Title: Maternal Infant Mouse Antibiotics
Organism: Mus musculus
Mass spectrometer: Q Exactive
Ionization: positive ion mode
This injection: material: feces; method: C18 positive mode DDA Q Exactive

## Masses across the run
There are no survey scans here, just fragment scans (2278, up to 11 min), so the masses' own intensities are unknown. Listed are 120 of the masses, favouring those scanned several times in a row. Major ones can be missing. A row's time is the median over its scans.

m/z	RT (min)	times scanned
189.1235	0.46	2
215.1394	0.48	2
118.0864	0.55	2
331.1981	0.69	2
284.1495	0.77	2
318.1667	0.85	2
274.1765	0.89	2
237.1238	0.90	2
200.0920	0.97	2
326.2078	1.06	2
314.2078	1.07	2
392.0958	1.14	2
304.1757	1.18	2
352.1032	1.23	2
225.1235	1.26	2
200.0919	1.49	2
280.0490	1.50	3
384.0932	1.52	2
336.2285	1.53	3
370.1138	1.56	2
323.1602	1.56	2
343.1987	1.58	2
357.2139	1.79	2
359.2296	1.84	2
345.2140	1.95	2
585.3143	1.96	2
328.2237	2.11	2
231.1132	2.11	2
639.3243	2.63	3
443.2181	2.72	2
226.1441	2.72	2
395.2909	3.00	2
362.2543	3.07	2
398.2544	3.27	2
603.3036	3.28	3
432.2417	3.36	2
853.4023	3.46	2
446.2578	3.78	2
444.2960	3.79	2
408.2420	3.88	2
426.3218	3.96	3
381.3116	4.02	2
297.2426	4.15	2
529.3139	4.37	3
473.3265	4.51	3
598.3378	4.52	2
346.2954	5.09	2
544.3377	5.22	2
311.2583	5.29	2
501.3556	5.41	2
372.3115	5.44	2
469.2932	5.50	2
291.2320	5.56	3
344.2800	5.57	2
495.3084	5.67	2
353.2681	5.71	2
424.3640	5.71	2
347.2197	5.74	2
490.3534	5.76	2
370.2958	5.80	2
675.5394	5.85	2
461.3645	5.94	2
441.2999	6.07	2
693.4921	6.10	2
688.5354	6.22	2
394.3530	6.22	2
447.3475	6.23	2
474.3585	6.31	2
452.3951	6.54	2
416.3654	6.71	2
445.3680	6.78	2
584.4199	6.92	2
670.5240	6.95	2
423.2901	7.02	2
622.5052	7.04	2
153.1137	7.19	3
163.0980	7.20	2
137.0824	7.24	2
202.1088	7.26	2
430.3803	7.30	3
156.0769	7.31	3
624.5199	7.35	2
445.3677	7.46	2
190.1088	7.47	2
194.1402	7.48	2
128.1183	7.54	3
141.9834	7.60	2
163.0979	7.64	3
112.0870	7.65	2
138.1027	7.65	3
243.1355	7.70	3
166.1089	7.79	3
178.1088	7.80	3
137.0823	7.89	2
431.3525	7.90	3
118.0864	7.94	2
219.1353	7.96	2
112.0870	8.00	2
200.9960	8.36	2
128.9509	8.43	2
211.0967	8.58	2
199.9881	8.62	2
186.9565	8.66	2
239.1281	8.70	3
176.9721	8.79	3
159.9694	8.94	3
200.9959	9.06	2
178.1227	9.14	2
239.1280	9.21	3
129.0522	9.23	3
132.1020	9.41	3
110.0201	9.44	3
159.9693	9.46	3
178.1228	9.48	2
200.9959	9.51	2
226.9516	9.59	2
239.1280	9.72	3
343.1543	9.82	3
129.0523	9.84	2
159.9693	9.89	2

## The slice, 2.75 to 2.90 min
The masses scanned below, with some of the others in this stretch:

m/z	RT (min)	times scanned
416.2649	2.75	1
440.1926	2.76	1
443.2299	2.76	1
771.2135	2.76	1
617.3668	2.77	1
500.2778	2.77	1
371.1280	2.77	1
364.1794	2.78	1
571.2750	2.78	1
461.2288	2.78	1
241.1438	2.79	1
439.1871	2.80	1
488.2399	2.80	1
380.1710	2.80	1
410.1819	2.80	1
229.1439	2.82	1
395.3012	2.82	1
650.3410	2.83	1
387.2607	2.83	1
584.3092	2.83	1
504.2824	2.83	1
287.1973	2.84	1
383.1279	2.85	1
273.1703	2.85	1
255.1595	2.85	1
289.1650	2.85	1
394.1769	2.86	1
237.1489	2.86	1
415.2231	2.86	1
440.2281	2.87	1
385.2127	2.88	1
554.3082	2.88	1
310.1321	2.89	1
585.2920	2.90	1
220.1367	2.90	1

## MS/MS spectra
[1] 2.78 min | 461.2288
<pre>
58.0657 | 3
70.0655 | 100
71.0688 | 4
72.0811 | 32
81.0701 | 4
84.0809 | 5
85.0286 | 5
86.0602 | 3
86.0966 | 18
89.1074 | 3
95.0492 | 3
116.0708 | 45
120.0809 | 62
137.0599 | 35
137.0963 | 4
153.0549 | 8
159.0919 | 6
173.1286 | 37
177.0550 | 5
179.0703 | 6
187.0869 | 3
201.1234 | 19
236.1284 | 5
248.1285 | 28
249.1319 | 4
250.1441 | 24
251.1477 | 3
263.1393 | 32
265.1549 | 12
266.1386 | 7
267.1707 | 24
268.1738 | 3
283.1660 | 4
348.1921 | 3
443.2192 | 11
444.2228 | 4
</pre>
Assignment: Ion formula probably C24H33N2O7+.
Assigned peaks: 70.0655 = C4H8N+; 72.0811 = C4H10N+; 84.0809 = C5H10N+; 85.0286 = C4H5O2+; 86.0966 = C5H12N+; 116.0708 = C5H10NO2+; 120.0809 = C8H10N+; 137.0599 = C8H9O2+; 153.0549 = C8H9O3+; 159.0919 = C10H11N2+; 173.1286 = C8H17N2O2+; 177.0550 = C10H9O3+; 179.0703 = C10H11O3+; 201.1234 = C9H17N2O3+; 236.1284 = C13H18NO3+; 248.1285 = C14H18NO3+; 250.1441 = C14H20NO3+; 263.1393 = C14H19N2O3+ (loss of C10H14O4); 265.1549 = C14H21N2O3+ (loss of C10H12O4); 266.1386 = C14H20NO4+ (loss of C10H13NO3); 267.1707 = C14H23N2O3+ (loss of C10H10O4); 283.1660 = C14H23N2O4+ (loss of C10H10O3); 443.2192 = C24H31N2O6+ (loss of H2O)

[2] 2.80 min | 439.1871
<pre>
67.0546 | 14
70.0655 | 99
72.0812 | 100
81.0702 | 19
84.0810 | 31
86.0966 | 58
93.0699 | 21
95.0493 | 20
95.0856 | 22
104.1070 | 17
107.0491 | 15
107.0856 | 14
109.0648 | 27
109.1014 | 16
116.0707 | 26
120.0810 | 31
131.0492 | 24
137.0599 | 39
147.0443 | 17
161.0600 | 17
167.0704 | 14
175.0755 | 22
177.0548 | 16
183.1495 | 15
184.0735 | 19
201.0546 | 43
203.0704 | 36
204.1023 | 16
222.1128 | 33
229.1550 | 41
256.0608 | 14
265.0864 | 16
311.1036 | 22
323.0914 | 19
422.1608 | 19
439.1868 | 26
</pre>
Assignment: Ion C24H27N2O6+, likely [M+H]+ of C24H26N2O6; structure open. This scan alone may not settle the call.
Assigned peaks: 67.0546 = C5H7+; 70.0655 = C4H8N+; 72.0812 = C4H10N+; 81.0702 = C6H9+; 84.0810 = C5H10N+; 86.0966 = C5H12N+; 93.0699 = C7H9+; 95.0493 = C6H7O+; 95.0856 = C7H11+; 104.1070 = C5H14NO+; 107.0491 = C7H7O+; 107.0856 = C8H11+; 109.0648 = C7H9O+; 109.1014 = C8H13+; 116.0707 = C5H10NO2+; 120.0810 = C8H10N+; 131.0492 = C9H7O+; 137.0599 = C8H9O2+; 147.0443 = C9H7O2+; 161.0600 = C10H9O2+; 167.0704 = C9H11O3+; 175.0755 = C11H11O2+; 177.0548 = C10H9O3+; 183.1495 = C10H19N2O+; 201.0546 = C12H9O3+; 203.0704 = C12H11O3+; 204.1023 = C12H14NO2+; 222.1128 = C12H16NO3+; 256.0608 = C14H10NO4+ (loss of C10H17NO2); 265.0864 = C17H13O3+ (loss of C7H14N2O3); 311.1036 = C17H15N2O4+ (loss of C7H12O2); 323.0914 = C19H15O5+ (loss of C5H12N2O); 422.1608 = C24H24NO6+ (loss of NH3); 439.1868 = C24H27N2O6+ (precursor)

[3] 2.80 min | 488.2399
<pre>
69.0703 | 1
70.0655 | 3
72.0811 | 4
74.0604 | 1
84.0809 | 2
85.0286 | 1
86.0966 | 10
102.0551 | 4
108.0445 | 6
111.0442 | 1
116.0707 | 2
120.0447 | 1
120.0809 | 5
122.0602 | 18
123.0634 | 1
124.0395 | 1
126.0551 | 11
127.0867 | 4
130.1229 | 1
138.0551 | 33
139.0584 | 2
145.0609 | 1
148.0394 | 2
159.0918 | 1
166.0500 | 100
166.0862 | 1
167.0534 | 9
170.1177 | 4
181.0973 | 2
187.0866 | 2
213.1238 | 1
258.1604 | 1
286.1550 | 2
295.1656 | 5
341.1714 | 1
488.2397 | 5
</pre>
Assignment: Ranked ion formulas (unconfirmed): C25H34N3O7+ 0.53. The first would be C25H33N3O7 as [M+H]+. Under C25H34N3O7+: assigned product ions: 295.1656 C15H23N2O4+, 170.1177 C9H16NO2+, 166.0500 C8H8NO3+, 138.0551 C7H8NO2+, 127.0867 C6H11N2O+, 126.0551 C6H8NO2+, 122.0602 C7H8NO+, 120.0809 C8H10N+, 108.0445 C6H6NO+, 102.0551 C4H8NO2+, 86.0966 C5H12N+, 72.0811 C4H10N+.

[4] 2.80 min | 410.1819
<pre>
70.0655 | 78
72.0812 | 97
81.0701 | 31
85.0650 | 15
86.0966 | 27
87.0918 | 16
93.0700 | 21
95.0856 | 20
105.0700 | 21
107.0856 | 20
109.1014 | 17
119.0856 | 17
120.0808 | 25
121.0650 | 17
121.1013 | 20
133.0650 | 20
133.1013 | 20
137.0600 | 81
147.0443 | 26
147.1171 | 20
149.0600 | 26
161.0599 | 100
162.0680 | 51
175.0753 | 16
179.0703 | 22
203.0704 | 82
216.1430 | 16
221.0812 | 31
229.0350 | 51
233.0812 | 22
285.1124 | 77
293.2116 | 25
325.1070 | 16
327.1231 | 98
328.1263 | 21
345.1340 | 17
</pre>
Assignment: Ion formula probably C20H28NO8+. This scan alone may not settle the call.
Assigned peaks: 81.0701 = C6H9+; 85.0650 = C5H9O+; 93.0700 = C7H9+; 95.0856 = C7H11+; 105.0700 = C8H9+; 107.0856 = C8H11+; 109.1014 = C8H13+; 119.0856 = C9H11+; 121.0650 = C8H9O+; 133.0650 = C9H9O+; 133.1013 = C10H13+; 137.0600 = C8H9O2+; 147.0443 = C9H7O2+; 147.1171 = C11H15+; 149.0600 = C9H9O2+; 161.0599 = C10H9O2+; 162.0680 = C10H10O2+•; 175.0753 = C11H11O2+; 179.0703 = C10H11O3+; 203.0704 = C12H11O3+; 221.0812 = C12H13O4+ (loss of C8H15NO4); 229.0350 = C9H9O7+ (loss of C11H19NO); 233.0812 = C13H13O4+ (loss of C7H15NO4); 285.1124 = C17H17O4+; 325.1070 = C19H17O5+; 327.1231 = C19H19O5+; 345.1340 = C19H21O6+

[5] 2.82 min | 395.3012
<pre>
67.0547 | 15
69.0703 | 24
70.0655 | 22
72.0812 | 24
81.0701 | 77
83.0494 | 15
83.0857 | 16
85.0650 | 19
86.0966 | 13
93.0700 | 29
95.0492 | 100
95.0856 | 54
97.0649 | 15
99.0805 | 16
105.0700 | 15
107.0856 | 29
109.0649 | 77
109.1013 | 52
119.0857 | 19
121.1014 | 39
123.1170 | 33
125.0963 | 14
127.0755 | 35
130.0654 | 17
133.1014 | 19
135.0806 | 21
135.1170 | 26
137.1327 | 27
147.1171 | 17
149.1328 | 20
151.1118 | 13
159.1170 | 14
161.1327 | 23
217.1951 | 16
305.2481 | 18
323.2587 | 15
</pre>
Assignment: Low-mass fragments fit 161.1327 C12H17+, 159.1170 C12H15+, 151.1118 C10H15O+, 149.1328 C11H17+, 147.1171 C11H15+, 137.1327 C10H17+, 135.1170 C10H15+, 135.0806 C9H11O+, 133.1014 C10H13+, 130.0654 C9H8N+, 127.0755 C7H11O2+, 125.0963 C8H13O+, 123.1170 C9H15+, 119.0857 C9H11+, 109.1013 C8H13+, 109.0649 C7H9O+, 107.0856 C8H11+, 105.0700 C8H9+, 99.0805 C6H11O+, 97.0649 C6H9O+, 95.0856 C7H11+, 95.0492 C6H7O+, 93.0700 C7H9+, 86.0966 C5H12N+, 85.0650 C5H9O+, 83.0857 C6H11+, 83.0494 C5H7O+, 81.0701 C6H9+, 72.0812 C4H10N+, 70.0655 C4H8N+, 69.0703 C5H9+, 67.0547 C5H7+. Possible markers: 130.0654 (indole methylene), 70.0655 (proline immonium).

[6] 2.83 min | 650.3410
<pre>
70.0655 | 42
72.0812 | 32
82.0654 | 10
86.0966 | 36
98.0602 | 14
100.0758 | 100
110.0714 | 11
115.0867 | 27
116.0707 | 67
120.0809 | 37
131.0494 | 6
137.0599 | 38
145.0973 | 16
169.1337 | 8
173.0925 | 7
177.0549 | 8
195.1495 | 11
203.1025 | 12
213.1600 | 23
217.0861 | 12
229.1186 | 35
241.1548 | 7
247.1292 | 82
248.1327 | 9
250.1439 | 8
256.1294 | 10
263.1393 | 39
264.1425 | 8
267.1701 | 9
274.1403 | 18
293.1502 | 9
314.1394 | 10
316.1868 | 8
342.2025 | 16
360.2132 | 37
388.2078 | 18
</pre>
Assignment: Ion C31H48N5O10+, likely [M+H]+ of C31H47N5O10; structure open.
Assigned peaks: 70.0655 = C4H8N+; 72.0812 = C4H10N+; 82.0654 = C5H8N+; 86.0966 = C5H12N+; 98.0602 = C5H8NO+; 100.0758 = C5H10NO+; 110.0714 = C5H8N3+; 115.0867 = C5H11N2O+; 116.0707 = C5H10NO2+; 120.0809 = C8H10N+; 131.0494 = C9H7O+; 137.0599 = C8H9O2+; 145.0973 = C6H13N2O2+; 169.1337 = C9H17N2O+; 173.0925 = C7H13N2O3+; 177.0549 = C10H9O3+; 195.1495 = C11H19N2O+; 203.1025 = C8H15N2O4+; 213.1600 = C11H21N2O2+; 217.0861 = C13H13O3+; 229.1186 = C10H17N2O4+; 241.1548 = C12H21N2O3+; 247.1292 = C10H19N2O5+; 250.1439 = C14H20NO3+; 256.1294 = C11H18N3O4+; 263.1393 = C14H19N2O3+; 267.1701 = C14H23N2O3+; 274.1403 = C11H20N3O5+; 293.1502 = C15H21N2O4+; 314.1394 = C18H20NO4+; 316.1868 = C14H26N3O5+; 342.2025 = C16H28N3O5+; 360.2132 = C16H30N3O6+; 388.2078 = C17H30N3O7+

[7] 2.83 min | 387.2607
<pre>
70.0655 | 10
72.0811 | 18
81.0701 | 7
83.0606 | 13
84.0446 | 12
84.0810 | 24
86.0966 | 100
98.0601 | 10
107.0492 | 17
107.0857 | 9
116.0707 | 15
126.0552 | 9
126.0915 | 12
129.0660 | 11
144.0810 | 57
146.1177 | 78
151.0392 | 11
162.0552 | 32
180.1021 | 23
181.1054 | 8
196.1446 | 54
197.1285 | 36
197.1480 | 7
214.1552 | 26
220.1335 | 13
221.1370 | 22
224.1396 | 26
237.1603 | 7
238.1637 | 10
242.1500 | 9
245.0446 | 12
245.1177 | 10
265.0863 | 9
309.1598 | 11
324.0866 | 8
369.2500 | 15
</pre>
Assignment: Ion formula probably C18H35N4O5+.
Assigned peaks: 70.0655 = C4H8N+; 72.0811 = C4H10N+; 81.0701 = C6H9+; 83.0606 = C4H7N2+; 84.0446 = C4H6NO+; 84.0810 = C5H10N+; 86.0966 = C5H12N+; 98.0601 = C5H8NO+; 107.0492 = C7H7O+; 107.0857 = C8H11+; 116.0707 = C5H10NO2+; 126.0552 = C6H8NO2+; 126.0915 = C7H12NO+; 129.0660 = C5H9N2O2+; 144.0810 = C10H10N+; 146.1177 = C7H16NO2+; 151.0392 = C8H7O3+; 162.0552 = C9H8NO2+; 180.1021 = C10H14NO2+; 196.1446 = C10H18N3O+ (loss of C8H17NO4); 197.1285 = C10H17N2O2+ (loss of C8H18N2O3); 214.1552 = C10H20N3O2+ (loss of C8H15NO3); 224.1396 = C11H18N3O2+ (loss of C7H17NO3); 237.1603 = C13H21N2O2+ (loss of C5H14N2O3); 242.1500 = C11H20N3O3+ (loss of C7H15NO2); 369.2500 = C18H33N4O4+ (loss of H2O)

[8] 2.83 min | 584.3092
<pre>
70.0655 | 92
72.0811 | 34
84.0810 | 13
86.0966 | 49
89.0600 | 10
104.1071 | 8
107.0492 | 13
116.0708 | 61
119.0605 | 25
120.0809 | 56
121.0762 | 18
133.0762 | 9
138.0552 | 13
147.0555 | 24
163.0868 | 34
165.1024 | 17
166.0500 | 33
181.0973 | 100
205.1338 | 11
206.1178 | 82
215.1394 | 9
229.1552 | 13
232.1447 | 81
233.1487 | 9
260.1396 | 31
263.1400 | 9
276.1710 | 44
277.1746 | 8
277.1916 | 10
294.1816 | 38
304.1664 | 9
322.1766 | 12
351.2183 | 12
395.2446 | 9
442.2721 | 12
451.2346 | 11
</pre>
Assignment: Low-mass fragments fit 165.1024 C9H13N2O+, 138.0552 C7H8NO2+, 133.0762 C8H9N2+, 121.0762 C7H9N2+, 120.0809 C8H10N+, 119.0605 C7H7N2+, 116.0708 C5H10NO2+, 107.0492 C7H7O+, 104.1071 C5H14NO+, 89.0600 C4H9O2+, 86.0966 C5H12N+, 84.0810 C5H10N+, 72.0811 C4H10N+, 70.0655 C4H8N+. Possible markers: 120.0809 (phenylalanine immonium), 86.0966 (leucine or isoleucine immonium), 70.0655 (proline immonium).

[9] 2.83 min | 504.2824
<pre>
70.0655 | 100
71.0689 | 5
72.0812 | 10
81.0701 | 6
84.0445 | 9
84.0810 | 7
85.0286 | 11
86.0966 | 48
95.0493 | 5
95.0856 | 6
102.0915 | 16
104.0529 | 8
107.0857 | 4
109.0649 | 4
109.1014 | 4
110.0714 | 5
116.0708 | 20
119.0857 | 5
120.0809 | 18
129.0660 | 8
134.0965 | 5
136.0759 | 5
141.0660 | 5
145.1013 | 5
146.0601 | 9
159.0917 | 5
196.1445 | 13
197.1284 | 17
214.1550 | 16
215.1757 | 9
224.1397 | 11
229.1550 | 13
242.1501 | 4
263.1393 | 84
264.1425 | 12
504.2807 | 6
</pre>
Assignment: Ion formula probably C25H38N5O6+.
Assigned peaks: 70.0655 = C4H8N+; 72.0812 = C4H10N+; 81.0701 = C6H9+; 84.0445 = C4H6NO+; 84.0810 = C5H10N+; 85.0286 = C4H5O2+; 86.0966 = C5H12N+; 95.0493 = C6H7O+; 95.0856 = C7H11+; 102.0915 = C5H12NO+; 107.0857 = C8H11+; 109.0649 = C7H9O+; 109.1014 = C8H13+; 110.0714 = C5H8N3+; 116.0708 = C5H10NO2+; 119.0857 = C9H11+; 120.0809 = C8H10N+; 129.0660 = C5H9N2O2+; 134.0965 = C9H12N+; 136.0759 = C8H10NO+; 141.0660 = C6H9N2O2+; 145.1013 = C11H13+; 146.0601 = C9H8NO+; 159.0917 = C10H11N2+; 196.1445 = C10H18N3O+; 197.1284 = C10H17N2O2+; 214.1550 = C10H20N3O2+; 215.1757 = C11H23N2O2+; 224.1397 = C11H18N3O2+; 229.1550 = C11H21N2O3+; 242.1501 = C11H20N3O3+; 263.1393 = C14H19N2O3+; 504.2807 = C25H38N5O6+ (precursor)

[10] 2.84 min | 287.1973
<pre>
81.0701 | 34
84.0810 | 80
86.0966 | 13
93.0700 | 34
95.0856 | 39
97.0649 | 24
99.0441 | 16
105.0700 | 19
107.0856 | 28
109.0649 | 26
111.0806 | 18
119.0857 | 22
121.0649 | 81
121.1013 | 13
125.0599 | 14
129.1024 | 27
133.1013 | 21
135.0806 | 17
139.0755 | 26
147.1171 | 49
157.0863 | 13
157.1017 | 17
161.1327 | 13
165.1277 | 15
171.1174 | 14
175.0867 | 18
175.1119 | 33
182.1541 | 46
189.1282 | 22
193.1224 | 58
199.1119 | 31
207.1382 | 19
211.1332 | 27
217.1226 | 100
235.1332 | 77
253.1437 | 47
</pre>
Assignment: Ion C14H27N2O4+, likely [M+H]+ of C14H26N2O4; structure open. This scan alone may not settle the call.
Assigned peaks: 81.0701 = C6H9+; 84.0810 = C5H10N+; 86.0966 = C5H12N+; 93.0700 = C7H9+ (loss of C7H18N2O4); 95.0856 = C7H11+ (loss of C7H16N2O4); 97.0649 = C6H9O+ (loss of C8H18N2O3); 99.0441 = C5H7O2+ (loss of C9H20N2O2); 105.0700 = C8H9+; 107.0856 = C8H11+ (loss of C6H16N2O4); 109.0649 = C7H9O+ (loss of C7H18N2O3); 111.0806 = C7H11O+ (loss of C7H16N2O3); 119.0857 = C9H11+; 121.0649 = C8H9O+; 125.0599 = C7H9O2+ (loss of C7H18N2O2); 129.1024 = C6H13N2O+ (loss of C8H14O3); 133.1013 = C10H13+; 135.0806 = C9H11O+; 139.0755 = C8H11O2+ (loss of C6H16N2O2); 147.1171 = C11H15+; 157.0863 = C8H13O3+ (loss of C6H14N2O); 157.1017 = C12H13+; 161.1327 = C12H17+; 165.1277 = C11H17O+ (loss of C3H10N2O3); 171.1174 = C13H15+; 175.1119 = C12H15O+; 182.1541 = C11H20NO+ (loss of C3H7NO3); 189.1282 = C13H17O+; 193.1224 = C12H17O2+; 207.1382 = C13H19O2+; 211.1332 = C12H19O3+ (loss of C2H8N2O)
Ranked candidates for C14H26N2O4 [M+H]+: CCCCCC(=O)NCCCCC(NC(C)=O)C(=O)O (in silico) 0.16; none of these 0.84

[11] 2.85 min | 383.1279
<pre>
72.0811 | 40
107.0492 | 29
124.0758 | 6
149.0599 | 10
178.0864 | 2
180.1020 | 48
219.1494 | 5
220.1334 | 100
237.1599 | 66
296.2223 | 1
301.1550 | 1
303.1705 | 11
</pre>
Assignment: Mass differences fit SO3 to 303.1705. Low-mass fragments fit 124.0758 C7H10NO+, 107.0492 C7H7O+, 72.0811 C4H10N+. Ranked ion formulas (unconfirmed): C17H23N2O6S+ 0.40.

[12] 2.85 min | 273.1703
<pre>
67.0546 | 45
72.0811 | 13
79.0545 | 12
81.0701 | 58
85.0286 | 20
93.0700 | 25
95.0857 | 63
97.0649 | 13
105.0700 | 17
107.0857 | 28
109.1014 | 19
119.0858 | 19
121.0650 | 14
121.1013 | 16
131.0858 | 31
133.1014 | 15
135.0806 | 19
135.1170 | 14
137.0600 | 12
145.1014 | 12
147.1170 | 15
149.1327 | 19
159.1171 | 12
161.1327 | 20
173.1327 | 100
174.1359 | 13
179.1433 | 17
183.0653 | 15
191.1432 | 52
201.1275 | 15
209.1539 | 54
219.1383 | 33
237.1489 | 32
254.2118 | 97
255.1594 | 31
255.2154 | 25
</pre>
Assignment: Ion C14H25O5+, likely [M+H]+ of C14H24O5; structure open.
Assigned peaks: 67.0546 = C5H7+; 79.0545 = C6H7+ (loss of C8H18O5); 81.0701 = C6H9+ (loss of C8H16O5); 85.0286 = C4H5O2+ (loss of C10H20O3); 93.0700 = C7H9+ (loss of C7H16O5); 95.0857 = C7H11+ (loss of C7H14O5); 97.0649 = C6H9O+ (loss of C8H16O4); 105.0700 = C8H9+; 107.0857 = C8H11+ (loss of C6H14O5); 109.1014 = C8H13+ (loss of C6H12O5); 119.0858 = C9H11+; 121.0650 = C8H9O+; 131.0858 = C10H11+; 133.1014 = C10H13+; 135.0806 = C9H11O+; 135.1170 = C10H15+ (loss of C4H10O5); 137.0600 = C8H9O2+; 145.1014 = C11H13+; 147.1170 = C11H15+; 149.1327 = C11H17+ (loss of C3H8O5); 159.1171 = C12H15+; 161.1327 = C12H17+; 173.1327 = C13H17+; 179.1433 = C12H19O+ (loss of C2H6O4); 191.1432 = C13H19O+; 201.1275 = C14H17O+; 209.1539 = C13H21O2+ (loss of CH2O2 + H2O); 219.1383 = C14H19O2+ (loss of 3 H2O); 237.1489 = C14H21O3+ (loss of 2 H2O); 255.1594 = C14H23O4+ (loss of H2O)

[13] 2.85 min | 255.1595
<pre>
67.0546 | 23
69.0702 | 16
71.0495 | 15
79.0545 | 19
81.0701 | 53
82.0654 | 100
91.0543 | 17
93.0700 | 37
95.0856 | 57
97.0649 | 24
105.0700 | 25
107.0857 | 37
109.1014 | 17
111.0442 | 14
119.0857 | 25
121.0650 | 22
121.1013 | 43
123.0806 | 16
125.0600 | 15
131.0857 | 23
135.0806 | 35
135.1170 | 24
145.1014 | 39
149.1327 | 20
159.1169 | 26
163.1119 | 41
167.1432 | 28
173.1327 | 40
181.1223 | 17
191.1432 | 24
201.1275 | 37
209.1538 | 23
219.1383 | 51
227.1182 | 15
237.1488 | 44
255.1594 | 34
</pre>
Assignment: Comes out with scan 12, and the two masses fit one molecule, C14H24O5, as [M+H]+ there and [M+H-H2O]+ here. The ion is then C14H23O4+.
Assigned peaks: 67.0546 = C5H7+ (loss of C9H16O4); 69.0702 = C5H9+ (loss of C9H14O4); 71.0495 = C4H7O+ (loss of C10H16O3); 79.0545 = C6H7+ (loss of C8H16O4); 81.0701 = C6H9+ (loss of C8H14O4); 91.0543 = C7H7+ (loss of C7H16O4); 93.0700 = C7H9+ (loss of C7H14O4); 95.0856 = C7H11+ (loss of C7H12O4); 97.0649 = C6H9O+ (loss of C8H14O3); 105.0700 = C8H9+ (loss of C6H14O4); 107.0857 = C8H11+ (loss of C6H12O4); 109.1014 = C8H13+ (loss of C6H10O4); 111.0442 = C6H7O2+ (loss of C8H16O2); 119.0857 = C9H11+ (loss of C5H12O4); 121.0650 = C8H9O+ (loss of C6H14O3); 123.0806 = C8H11O+ (loss of C6H12O3); 125.0600 = C7H9O2+ (loss of C7H14O2); 131.0857 = C10H11+; 135.0806 = C9H11O+ (loss of C5H12O3); 135.1170 = C10H15+ (loss of C4H8O4); 145.1014 = C11H13+; 149.1327 = C11H17+ (loss of C3H6O4); 159.1169 = C12H15+; 163.1119 = C11H15O+ (loss of C3H8O3); 167.1432 = C11H19O+ (loss of C3H4O3); 173.1327 = C13H17+; 181.1223 = C11H17O2+ (loss of C3H6O2); 191.1432 = C13H19O+ (loss of CH2O2 + H2O); 201.1275 = C14H17O+ (loss of 3 H2O); 209.1538 = C13H21O2+ (loss of CH2O2); 219.1383 = C14H19O2+ (loss of 2 H2O); 237.1488 = C14H21O3+ (loss of H2O); 255.1594 = C14H23O4+ (precursor)

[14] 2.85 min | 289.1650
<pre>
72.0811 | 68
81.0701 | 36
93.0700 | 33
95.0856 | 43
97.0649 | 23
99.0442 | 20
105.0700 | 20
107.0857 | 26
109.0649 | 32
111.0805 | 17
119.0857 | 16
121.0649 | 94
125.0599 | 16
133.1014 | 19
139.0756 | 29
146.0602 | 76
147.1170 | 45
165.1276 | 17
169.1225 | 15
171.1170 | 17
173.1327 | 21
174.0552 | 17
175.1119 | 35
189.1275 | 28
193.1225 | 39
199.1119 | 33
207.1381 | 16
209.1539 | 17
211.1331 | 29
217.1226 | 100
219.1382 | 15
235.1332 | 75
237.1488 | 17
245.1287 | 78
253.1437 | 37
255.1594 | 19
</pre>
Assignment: Ion C14H25O6+, likely [M+H]+ of C14H24O6; structure open.
Assigned peaks: 81.0701 = C6H9+; 93.0700 = C7H9+ (loss of C7H16O6); 95.0856 = C7H11+ (loss of C7H14O6); 97.0649 = C6H9O+ (loss of C8H16O5); 99.0442 = C5H7O2+ (loss of C9H18O4); 105.0700 = C8H9+; 107.0857 = C8H11+ (loss of C6H14O6); 109.0649 = C7H9O+ (loss of C7H16O5); 111.0805 = C7H11O+ (loss of C7H14O5); 119.0857 = C9H11+; 121.0649 = C8H9O+; 125.0599 = C7H9O2+ (loss of C7H16O4); 133.1014 = C10H13+; 139.0756 = C8H11O2+ (loss of C6H14O4); 147.1170 = C11H15+; 165.1276 = C11H17O+ (loss of C3H8O5); 169.1225 = C10H17O2+ (loss of C4H8O4); 171.1170 = C13H15+; 173.1327 = C13H17+; 175.1119 = C12H15O+; 189.1275 = C13H17O+; 193.1225 = C12H17O2+; 199.1119 = C14H15O+; 207.1381 = C13H19O2+; 209.1539 = C13H21O2+ (loss of CH4O4); 211.1331 = C12H19O3+ (loss of C2H6O3); 217.1226 = C14H17O2+; 235.1332 = C14H19O3+ (loss of 3 H2O); 253.1437 = C14H21O4+ (loss of 2 H2O)
Ranked candidates for C14H24O6 [M+H]+: 3,10-dihydroxy-4,9-dimethyldodec-6-enedioic acid, CC(CC=CCC(C)C(O)CC(=O)O)C(O)CC(=O)O 0.30; none of these 0.70

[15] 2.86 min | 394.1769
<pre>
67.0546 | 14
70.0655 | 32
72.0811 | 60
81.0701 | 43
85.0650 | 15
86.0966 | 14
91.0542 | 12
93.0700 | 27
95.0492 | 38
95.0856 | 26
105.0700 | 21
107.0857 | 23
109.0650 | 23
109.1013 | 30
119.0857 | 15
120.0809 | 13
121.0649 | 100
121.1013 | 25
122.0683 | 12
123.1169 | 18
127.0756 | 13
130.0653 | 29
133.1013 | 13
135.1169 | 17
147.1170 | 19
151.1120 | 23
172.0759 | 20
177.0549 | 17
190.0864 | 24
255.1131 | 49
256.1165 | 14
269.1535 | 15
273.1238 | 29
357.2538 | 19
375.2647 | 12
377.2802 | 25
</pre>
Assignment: Ranked ion formulas (unconfirmed): C22H24N3O4+ 0.62. The first would be C22H23N3O4 as [M+H]+. Under C22H24N3O4+: fragments: 273.1238 C15H17N2O3+, 269.1535 C18H21O2+, 255.1131 C15H15N2O2+, 190.0864 C11H12NO2+, 177.0549 C10H9O3+, 172.0759 C11H10NO+, 151.1120 C10H15O+, 147.1170 C11H15+, 135.1169 C10H15+, 133.1013 C10H13+, 130.0653 C9H8N+, 127.0756 C7H11O2+, 123.1169 C9H15+, 121.0649 C8H9O+, 120.0809 C8H10N+, 119.0857 C9H11+, 109.1013 C8H13+, 109.0650 C7H9O+, 107.0857 C8H11+, 105.0700 C8H9+, 95.0856 C7H11+, 95.0492 C6H7O+, 93.0700 C7H9+, 91.0542 C7H7+, 86.0966 C5H12N+, 85.0650 C5H9O+, 81.0701 C6H9+, 72.0811 C4H10N+, 70.0655 C4H8N+, 67.0546 C5H7+.

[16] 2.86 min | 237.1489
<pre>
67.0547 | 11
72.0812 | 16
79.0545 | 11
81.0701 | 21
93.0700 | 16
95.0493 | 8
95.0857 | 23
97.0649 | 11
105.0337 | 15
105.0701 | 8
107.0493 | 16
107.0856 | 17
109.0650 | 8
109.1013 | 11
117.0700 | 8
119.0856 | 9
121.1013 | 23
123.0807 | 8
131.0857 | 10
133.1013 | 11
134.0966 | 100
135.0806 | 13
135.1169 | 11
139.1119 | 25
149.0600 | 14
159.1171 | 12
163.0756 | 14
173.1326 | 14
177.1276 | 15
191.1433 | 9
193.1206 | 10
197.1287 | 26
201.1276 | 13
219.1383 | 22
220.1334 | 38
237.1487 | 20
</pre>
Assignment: Elutes with scan 12, and the two masses fit one molecule, C14H24O5, as [M+H]+ there and [M+H-2H2O]+ here. The ion is then C14H21O3+.
Assigned peaks: 67.0547 = C5H7+ (loss of C9H14O3); 79.0545 = C6H7+ (loss of C8H14O3); 81.0701 = C6H9+ (loss of C8H12O3); 93.0700 = C7H9+ (loss of C7H12O3); 95.0493 = C6H7O+ (loss of C8H14O2); 95.0857 = C7H11+ (loss of C7H10O3); 97.0649 = C6H9O+ (loss of C8H12O2); 105.0337 = C7H5O+ (loss of C7H16O2); 105.0701 = C8H9+ (loss of C6H12O3); 107.0493 = C7H7O+ (loss of C7H14O2); 107.0856 = C8H11+ (loss of C6H10O3); 109.0650 = C7H9O+ (loss of C7H12O2); 109.1013 = C8H13+ (loss of C6H8O3); 117.0700 = C9H9+ (loss of C5H12O3); 119.0856 = C9H11+ (loss of C5H10O3); 123.0807 = C8H11O+ (loss of C6H10O2); 131.0857 = C10H11+ (loss of C4H10O3); 133.1013 = C10H13+ (loss of C4H8O3); 135.0806 = C9H11O+ (loss of C5H10O2); 135.1169 = C10H15+ (loss of C4H6O3); 139.1119 = C9H15O+ (loss of C5H6O2); 149.0600 = C9H9O2+ (loss of C5H12O); 159.1171 = C12H15+ (loss of C2H6O3); 163.0756 = C10H11O2+ (loss of C4H10O); 173.1326 = C13H17+ (loss of CH2O2 + H2O); 177.1276 = C12H17O+ (loss of C2H4O2); 191.1433 = C13H19O+ (loss of CH2O2); 201.1276 = C14H17O+ (loss of 2 H2O); 219.1383 = C14H19O2+ (loss of H2O); 237.1487 = C14H21O3+ (precursor)

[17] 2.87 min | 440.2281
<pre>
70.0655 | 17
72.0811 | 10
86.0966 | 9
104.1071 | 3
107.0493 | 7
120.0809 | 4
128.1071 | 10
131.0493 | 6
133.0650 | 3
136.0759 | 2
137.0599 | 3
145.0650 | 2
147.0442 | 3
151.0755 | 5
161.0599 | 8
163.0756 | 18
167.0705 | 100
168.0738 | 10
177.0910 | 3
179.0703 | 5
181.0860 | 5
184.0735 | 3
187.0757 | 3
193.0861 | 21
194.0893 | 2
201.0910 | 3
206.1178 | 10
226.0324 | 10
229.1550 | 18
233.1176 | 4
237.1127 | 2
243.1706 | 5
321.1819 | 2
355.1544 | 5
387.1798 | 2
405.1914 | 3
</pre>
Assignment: Tentatively 5,5'-Dimethoxysecoisolariciresinol, COc1cc(CC(CO)C(CO)Cc2cc(OC)c(O)c(OC)c2)cc(OC)c1O (C22H30O8, [M+NH4]+).
Assigned peaks: 107.0493 = C7H7O+; 131.0493 = C9H7O+; 151.0755 = C9H11O2+; 161.0599 = C10H9O2+; 163.0756 = C10H11O2+; 167.0705 = C9H11O3+; 179.0703 = C10H11O3+; 181.0860 = C10H13O3+; 193.0861 = C11H13O3+; 206.1178 = C12H16NO2+; 355.1544 = C21H23O5+
Ranked candidates for C22H30O8 [M+NH4]+: 5,5'-Dimethoxysecoisolariciresinol, COc1cc(CC(CO)C(CO)Cc2cc(OC)c(O)c(OC)c2)cc(OC)c1O 0.50; none of these 0.50

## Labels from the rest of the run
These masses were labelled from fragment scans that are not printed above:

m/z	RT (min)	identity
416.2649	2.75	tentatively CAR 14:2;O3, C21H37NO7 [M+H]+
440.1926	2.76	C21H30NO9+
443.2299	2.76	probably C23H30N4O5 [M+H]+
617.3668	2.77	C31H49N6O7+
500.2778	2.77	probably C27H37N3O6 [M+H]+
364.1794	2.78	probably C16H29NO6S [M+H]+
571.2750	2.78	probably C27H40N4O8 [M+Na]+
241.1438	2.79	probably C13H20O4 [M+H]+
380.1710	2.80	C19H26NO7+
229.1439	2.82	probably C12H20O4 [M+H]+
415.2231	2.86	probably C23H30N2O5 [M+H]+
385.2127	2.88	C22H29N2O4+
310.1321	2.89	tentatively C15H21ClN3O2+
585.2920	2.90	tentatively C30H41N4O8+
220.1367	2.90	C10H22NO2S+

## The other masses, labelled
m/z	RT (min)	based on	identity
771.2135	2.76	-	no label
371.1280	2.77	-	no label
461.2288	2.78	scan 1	tentatively C24H33N2O7+
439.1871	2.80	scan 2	probably C24H26N2O6 [M+H]+
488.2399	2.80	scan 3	no label
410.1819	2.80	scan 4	tentatively C20H28NO8+
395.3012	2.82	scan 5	no label
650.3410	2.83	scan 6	probably C31H47N5O10 [M+H]+
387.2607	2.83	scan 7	tentatively C18H35N4O5+
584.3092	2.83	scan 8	no label
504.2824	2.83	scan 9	tentatively C25H38N5O6+
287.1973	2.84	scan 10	probably C14H26N2O4 [M+H]+
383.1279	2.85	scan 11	no label
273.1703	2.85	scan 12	probably C14H24O5 [M+H]+
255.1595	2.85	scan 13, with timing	probably [M+H-H2O]+ of the molecule that gives 273.1703 (C14H24O5)
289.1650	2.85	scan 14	probably C14H24O6 [M+H]+
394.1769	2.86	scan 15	no label
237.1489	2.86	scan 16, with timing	probably [M+H-2H2O]+ of the molecule that gives 273.1703 (C14H24O5)
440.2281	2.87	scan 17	tentatively 5,5'-Dimethoxysecoisolariciresinol, C22H30O8 [M+NH4]+
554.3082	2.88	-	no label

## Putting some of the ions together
- At 2.85 min, 3 masses probably come from one molecule, C14H24O5: 273.1703 [M+H]+, 255.1595 [M+H-H2O]+ and 237.1489 [M+H-2H2O]+.